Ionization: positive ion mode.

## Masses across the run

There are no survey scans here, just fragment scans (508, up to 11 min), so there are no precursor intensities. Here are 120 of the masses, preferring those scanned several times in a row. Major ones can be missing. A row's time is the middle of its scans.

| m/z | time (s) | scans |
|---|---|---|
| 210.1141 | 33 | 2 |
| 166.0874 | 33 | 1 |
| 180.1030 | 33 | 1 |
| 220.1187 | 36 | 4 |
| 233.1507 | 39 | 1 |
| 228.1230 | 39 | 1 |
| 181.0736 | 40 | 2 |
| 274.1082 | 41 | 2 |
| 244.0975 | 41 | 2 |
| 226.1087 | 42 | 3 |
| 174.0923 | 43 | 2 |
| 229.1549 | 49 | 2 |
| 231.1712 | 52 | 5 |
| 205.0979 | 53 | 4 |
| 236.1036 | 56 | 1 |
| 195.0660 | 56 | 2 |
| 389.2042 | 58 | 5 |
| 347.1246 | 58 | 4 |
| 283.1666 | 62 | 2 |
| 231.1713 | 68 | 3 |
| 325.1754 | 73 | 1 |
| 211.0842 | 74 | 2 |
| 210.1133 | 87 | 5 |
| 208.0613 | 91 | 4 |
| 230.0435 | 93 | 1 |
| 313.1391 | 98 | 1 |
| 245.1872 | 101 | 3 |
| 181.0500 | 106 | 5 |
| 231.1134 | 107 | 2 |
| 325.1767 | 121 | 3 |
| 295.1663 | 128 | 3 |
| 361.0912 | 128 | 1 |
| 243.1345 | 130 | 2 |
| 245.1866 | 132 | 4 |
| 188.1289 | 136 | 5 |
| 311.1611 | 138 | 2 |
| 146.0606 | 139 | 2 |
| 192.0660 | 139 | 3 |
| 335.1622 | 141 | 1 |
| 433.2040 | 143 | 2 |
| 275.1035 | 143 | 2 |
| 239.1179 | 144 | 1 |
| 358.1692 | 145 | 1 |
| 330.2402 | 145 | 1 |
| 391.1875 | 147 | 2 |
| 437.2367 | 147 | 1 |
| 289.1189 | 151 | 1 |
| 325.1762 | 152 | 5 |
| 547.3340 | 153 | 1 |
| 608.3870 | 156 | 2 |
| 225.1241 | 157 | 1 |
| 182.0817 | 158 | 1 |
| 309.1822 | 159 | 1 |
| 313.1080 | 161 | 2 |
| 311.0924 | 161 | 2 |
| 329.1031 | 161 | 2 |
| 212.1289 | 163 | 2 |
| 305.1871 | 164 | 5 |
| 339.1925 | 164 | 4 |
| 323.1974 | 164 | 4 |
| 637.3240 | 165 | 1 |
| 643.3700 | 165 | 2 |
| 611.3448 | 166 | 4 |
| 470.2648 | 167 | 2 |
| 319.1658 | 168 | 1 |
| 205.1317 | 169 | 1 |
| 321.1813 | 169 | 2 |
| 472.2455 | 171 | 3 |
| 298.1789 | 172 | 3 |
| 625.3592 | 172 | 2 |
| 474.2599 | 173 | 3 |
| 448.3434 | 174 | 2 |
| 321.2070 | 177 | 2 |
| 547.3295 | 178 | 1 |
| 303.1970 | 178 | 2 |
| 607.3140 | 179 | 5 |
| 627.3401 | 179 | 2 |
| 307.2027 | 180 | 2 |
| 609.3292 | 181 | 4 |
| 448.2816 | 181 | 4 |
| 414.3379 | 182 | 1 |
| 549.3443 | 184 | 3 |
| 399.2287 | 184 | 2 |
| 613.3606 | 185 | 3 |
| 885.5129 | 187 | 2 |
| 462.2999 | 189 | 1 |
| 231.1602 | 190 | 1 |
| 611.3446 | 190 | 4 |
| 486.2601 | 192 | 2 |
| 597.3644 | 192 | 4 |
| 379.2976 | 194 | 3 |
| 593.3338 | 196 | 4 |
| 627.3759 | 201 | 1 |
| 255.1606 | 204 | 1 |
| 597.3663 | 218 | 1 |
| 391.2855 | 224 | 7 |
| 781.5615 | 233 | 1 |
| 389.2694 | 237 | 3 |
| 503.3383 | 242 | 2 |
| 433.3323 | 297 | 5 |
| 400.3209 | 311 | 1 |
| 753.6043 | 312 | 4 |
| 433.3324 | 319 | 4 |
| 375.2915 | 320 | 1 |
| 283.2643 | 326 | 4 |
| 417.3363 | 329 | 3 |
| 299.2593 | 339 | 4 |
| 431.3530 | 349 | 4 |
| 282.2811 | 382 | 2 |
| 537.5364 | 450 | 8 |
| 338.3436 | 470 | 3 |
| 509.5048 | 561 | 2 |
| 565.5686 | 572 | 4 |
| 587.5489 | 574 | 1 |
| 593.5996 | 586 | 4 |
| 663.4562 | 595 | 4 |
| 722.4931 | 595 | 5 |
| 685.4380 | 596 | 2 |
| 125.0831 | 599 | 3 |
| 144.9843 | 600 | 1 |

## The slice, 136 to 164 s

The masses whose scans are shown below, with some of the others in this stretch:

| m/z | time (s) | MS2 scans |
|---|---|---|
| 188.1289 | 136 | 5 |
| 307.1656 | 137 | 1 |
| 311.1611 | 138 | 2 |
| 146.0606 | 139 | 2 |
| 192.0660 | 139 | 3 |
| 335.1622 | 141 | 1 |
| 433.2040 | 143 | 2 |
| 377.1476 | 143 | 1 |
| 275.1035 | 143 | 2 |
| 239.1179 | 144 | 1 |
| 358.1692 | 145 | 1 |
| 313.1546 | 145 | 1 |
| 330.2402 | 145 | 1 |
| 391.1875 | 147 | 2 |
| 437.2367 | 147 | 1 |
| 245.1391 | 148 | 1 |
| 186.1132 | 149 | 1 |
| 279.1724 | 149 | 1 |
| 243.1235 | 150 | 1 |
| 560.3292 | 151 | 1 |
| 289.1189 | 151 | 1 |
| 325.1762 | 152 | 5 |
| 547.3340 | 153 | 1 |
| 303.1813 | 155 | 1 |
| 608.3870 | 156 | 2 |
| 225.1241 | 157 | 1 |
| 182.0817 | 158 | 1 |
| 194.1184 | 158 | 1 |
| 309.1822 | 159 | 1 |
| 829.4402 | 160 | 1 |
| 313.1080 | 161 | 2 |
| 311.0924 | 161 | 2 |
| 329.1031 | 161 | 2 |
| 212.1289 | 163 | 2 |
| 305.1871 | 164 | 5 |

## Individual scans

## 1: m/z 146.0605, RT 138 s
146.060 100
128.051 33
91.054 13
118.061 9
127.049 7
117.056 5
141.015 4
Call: Composition C9H8NO+; not identified further. A better scan would help confirm this.

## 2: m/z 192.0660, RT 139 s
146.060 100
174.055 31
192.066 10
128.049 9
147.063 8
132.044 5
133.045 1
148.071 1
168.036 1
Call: Composition C10H10NO3+; not identified further. Estimated probability 1.00. Class: Indoles and derivatives.
Fragment ions: 128.049 C9H6N+ | 132.044 C8H6NO+ | 146.060 C9H8NO+ | 174.055 C10H8NO2+ | 192.066 C10H10NO3+ precursor

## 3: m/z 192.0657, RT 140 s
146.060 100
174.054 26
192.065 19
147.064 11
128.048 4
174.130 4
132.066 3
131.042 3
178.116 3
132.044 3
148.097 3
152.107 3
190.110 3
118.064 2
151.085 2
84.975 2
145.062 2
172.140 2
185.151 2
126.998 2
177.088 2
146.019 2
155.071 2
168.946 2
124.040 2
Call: [M+H]+ of C10H9NO3; best candidate, uncertain: (2-oxo-2,3-dihydro-1H-indol-3-yl)acetic acid, O=C(O)CC1C(O)=Nc2ccccc21. A better scan would help confirm this. Estimated probability 0.57.
Structure candidates for C10H9NO3 [M+H]+, most likely first: 57% (2-oxo-2,3-dihydro-1H-indol-3-yl)acetic acid, O=C(O)CC1C(O)=Nc2ccccc21 | 4% 5-hydroxyindole-3-acetic acid, O=C(O)Cc1c[nH]c2ccc(O)cc12 | 39% not listed
Fragment ions: 146.060 C9H8NO+ | 174.054 C10H8NO2+ | 192.065 C10H10NO3+ precursor

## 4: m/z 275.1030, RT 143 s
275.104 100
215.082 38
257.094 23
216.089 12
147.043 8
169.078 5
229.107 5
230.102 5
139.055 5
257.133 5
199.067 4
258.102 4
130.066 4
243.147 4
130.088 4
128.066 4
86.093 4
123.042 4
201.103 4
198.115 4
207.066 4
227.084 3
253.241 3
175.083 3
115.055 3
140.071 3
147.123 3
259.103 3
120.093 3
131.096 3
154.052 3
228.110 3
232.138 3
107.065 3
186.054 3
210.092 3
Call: Tentative composition C14H15N2O4+. A better scan would help confirm this.

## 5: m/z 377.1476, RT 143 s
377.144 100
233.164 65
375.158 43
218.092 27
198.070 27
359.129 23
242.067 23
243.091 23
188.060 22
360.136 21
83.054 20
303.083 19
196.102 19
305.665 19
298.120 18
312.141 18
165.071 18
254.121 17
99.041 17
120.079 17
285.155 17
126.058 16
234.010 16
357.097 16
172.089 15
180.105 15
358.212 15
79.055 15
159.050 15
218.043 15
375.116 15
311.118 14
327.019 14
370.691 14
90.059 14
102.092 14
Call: Tentative composition C17H21N4O6+. A better scan would help confirm this.

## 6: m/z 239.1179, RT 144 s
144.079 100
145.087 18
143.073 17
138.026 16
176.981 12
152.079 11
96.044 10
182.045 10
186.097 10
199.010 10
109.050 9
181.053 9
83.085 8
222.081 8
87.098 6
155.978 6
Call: Tentative composition C15H15N2O+. Much of the strong signal is not assigned to this ion.

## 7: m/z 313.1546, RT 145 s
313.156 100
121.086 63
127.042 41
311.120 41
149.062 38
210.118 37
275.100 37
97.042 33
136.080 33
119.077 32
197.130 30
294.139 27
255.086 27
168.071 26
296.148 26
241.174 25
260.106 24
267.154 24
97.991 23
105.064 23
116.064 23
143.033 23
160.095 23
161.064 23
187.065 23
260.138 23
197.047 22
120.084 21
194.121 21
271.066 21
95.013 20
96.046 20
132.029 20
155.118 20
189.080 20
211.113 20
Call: Likely formula C18H20N2O3 ([M+H]+, ion C18H21N2O3+). Much of the strong signal is not assigned to this ion.

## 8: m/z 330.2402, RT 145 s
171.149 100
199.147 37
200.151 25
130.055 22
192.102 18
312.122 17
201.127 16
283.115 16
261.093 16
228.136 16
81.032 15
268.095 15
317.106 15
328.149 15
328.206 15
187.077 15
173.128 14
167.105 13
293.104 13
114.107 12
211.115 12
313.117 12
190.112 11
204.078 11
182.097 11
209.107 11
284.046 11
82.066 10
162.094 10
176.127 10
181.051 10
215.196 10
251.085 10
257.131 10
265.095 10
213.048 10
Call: Composition C16H32N3O4+; not identified further. A better scan would help confirm this.

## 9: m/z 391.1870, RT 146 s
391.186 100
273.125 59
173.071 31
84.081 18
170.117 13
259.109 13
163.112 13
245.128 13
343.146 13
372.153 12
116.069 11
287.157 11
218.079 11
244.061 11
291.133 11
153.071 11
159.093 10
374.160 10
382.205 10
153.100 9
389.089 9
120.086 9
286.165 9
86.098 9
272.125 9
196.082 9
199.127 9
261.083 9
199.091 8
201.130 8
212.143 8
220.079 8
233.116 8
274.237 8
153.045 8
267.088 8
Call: Losses from the precursor: NH3 to 374.160, C6H10O4 to 245.128. By mass alone: 84.081 C5H10N+. Often a marker: 84.081 (lysine or pipecolate immonium); isomers are possible. No confident formula. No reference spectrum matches.

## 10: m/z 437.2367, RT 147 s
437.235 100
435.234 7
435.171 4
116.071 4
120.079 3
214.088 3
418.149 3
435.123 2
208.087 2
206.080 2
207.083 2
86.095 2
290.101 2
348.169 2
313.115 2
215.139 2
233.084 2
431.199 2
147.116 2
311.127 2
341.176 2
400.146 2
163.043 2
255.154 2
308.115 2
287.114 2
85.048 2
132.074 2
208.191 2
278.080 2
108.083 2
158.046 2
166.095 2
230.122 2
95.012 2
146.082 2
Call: By mass alone: 116.071 C5H10NO2+, 95.012 C5H3O2+. No confident formula. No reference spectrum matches.

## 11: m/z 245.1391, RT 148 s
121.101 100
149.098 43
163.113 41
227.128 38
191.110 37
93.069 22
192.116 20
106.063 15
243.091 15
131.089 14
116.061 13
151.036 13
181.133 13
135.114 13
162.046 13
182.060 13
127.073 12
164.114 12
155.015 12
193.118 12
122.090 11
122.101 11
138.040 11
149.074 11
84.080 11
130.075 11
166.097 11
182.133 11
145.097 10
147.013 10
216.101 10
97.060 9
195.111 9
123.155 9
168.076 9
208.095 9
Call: Losses from the precursor: H2O to 227.128. By mass alone: 166.097 C8H12N3O+, 121.101 C9H13+, 84.080 C5H10N+. No confident formula. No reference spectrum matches.

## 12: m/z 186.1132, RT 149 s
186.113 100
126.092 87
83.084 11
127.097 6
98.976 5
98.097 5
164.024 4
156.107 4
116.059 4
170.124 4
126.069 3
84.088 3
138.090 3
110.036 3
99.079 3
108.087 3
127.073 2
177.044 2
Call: Likely formula C9H15NO3 ([M+H]+, ion C9H16NO3+). A better scan would help confirm this. Estimated probability 0.88.
Fragment ions: 83.084 C6H11+ | 98.097 C6H12N+ | 126.092 C7H12NO+ | 186.113 C9H16NO3+ precursor

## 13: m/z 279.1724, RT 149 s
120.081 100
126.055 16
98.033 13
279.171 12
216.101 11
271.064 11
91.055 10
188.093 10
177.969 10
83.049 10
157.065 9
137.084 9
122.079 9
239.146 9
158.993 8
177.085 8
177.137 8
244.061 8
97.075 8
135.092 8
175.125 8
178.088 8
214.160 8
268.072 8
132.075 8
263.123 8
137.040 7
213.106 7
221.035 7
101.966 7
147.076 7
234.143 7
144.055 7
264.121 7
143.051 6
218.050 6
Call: Likely formula C15H22N2O3 ([M+H]+, ion C15H23N2O3+). A better scan would help confirm this. Estimated probability 0.83.
Structure candidates for C15H22N2O3 [M+H]+, most likely first: 12% H-Leu-Phe-OH, CC(C)CC(N)C(=O)NC(Cc1ccccc1)C(=O)O | 5% H-Ile-Phe, CCC(C)C(N)C(=O)NC(Cc1ccccc1)C(=O)O | 83% not listed
Fragment ions: 83.049 C5H7O+ | 97.075 C5H9N2+ | 120.081 C8H10N+ | 126.055 C6H8NO2+ | 135.092 C8H11N2+ | 147.076 C5H11N2O3+ | 188.093 C11H12N2O+• | 216.101 C13H14NO2+ | 279.171 C15H23N2O3+ precursor

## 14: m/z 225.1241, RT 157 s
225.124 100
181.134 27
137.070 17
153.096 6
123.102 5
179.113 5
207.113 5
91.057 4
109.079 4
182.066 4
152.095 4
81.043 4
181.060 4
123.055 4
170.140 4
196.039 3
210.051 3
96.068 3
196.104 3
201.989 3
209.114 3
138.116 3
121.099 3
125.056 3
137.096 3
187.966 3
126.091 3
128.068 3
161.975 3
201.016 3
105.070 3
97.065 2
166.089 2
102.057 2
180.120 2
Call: Tentative composition C11H17N2O3+.

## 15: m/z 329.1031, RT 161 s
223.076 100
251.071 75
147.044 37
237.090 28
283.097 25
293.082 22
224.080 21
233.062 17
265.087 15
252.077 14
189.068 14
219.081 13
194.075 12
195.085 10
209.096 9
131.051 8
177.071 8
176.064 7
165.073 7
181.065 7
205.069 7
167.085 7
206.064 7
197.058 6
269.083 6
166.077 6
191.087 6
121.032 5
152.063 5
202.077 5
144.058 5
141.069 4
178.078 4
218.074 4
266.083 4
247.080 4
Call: Composition C18H17O6+; not identified further. Estimated probability 1.00.
Fragment ions: 141.069 C11H9+ | 147.044 C9H7O2+ | 167.085 C13H11+ | 181.065 C13H9O+ | 197.058 C13H9O2+ | 209.096 C15H13O+ | 219.081 C16H11O+ | 223.076 C15H11O2+ | 237.090 C16H13O2+ | 251.071 C16H11O3+ | 265.087 C17H13O3+ | 283.097 C17H15O4+ | 293.082 C18H13O4+

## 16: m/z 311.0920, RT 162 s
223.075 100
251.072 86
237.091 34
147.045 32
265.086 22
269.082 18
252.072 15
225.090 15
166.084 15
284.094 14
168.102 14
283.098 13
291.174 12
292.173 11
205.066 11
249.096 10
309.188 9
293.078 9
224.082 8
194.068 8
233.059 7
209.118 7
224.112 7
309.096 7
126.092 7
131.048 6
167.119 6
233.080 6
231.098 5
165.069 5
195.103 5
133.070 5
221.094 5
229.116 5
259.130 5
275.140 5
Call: Likely formula C18H14O5 ([M+H]+, ion C18H15O5+). Estimated probability 0.82.
Fragment ions: 131.048 C9H7O+ | 147.045 C9H7O2+ | 165.069 C13H9+ | 223.075 C15H11O2+ | 225.090 C15H13O2+ | 233.059 C16H9O2+ | 237.091 C16H13O2+ | 251.072 C16H11O3+ | 265.086 C17H13O3+ | 283.098 C17H15O4+

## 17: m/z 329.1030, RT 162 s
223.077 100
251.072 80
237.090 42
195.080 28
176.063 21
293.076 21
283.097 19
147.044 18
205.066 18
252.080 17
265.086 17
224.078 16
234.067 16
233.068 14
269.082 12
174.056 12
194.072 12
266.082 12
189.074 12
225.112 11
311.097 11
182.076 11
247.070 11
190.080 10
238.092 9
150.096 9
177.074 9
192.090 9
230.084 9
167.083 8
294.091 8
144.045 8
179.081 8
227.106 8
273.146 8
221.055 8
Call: Tentative composition C18H17O6+. A better scan would help confirm this.

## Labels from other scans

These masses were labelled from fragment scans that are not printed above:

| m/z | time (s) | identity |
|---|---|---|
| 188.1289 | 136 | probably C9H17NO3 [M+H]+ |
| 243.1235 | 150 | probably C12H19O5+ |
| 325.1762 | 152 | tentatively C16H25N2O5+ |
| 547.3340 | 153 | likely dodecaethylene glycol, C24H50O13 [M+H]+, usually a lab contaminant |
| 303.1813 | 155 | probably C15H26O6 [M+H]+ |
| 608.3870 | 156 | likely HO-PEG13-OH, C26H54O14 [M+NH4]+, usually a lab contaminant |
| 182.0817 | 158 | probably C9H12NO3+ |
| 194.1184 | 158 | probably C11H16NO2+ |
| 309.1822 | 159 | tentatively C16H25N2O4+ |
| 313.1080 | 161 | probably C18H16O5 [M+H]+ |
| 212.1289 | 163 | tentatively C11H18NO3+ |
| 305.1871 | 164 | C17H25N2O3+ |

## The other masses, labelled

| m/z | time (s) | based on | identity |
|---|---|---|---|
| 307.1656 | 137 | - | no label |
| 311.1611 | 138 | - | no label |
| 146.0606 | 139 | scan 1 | probably C9H8NO+ |
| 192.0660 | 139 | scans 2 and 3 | tentatively (2-oxo-2,3-dihydro-1H-indol-3-yl)acetic acid, C10H9NO3 [M+H]+ |
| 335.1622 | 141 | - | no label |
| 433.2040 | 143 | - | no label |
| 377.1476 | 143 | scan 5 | tentatively C17H21N4O6+ |
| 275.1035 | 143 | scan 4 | tentatively C14H15N2O4+ |
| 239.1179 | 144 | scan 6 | tentatively C15H15N2O+ (the spectrum may be mixed) |
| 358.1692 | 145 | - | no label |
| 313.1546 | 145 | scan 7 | probably C18H20N2O3 [M+H]+ (the spectrum may be mixed) |
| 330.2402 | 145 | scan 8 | probably C16H32N3O4+ |
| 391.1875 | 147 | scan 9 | no label |
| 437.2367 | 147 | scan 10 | no label |
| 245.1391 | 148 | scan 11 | no label |
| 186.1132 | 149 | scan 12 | probably C9H15NO3 [M+H]+ |
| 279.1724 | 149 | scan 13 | probably C15H22N2O3 [M+H]+ |
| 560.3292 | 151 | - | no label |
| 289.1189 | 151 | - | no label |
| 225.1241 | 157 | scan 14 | tentatively C11H17N2O3+ |
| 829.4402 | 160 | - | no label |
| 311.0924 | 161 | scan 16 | probably C18H14O5 [M+H]+ |
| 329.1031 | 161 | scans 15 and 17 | C18H17O6+ |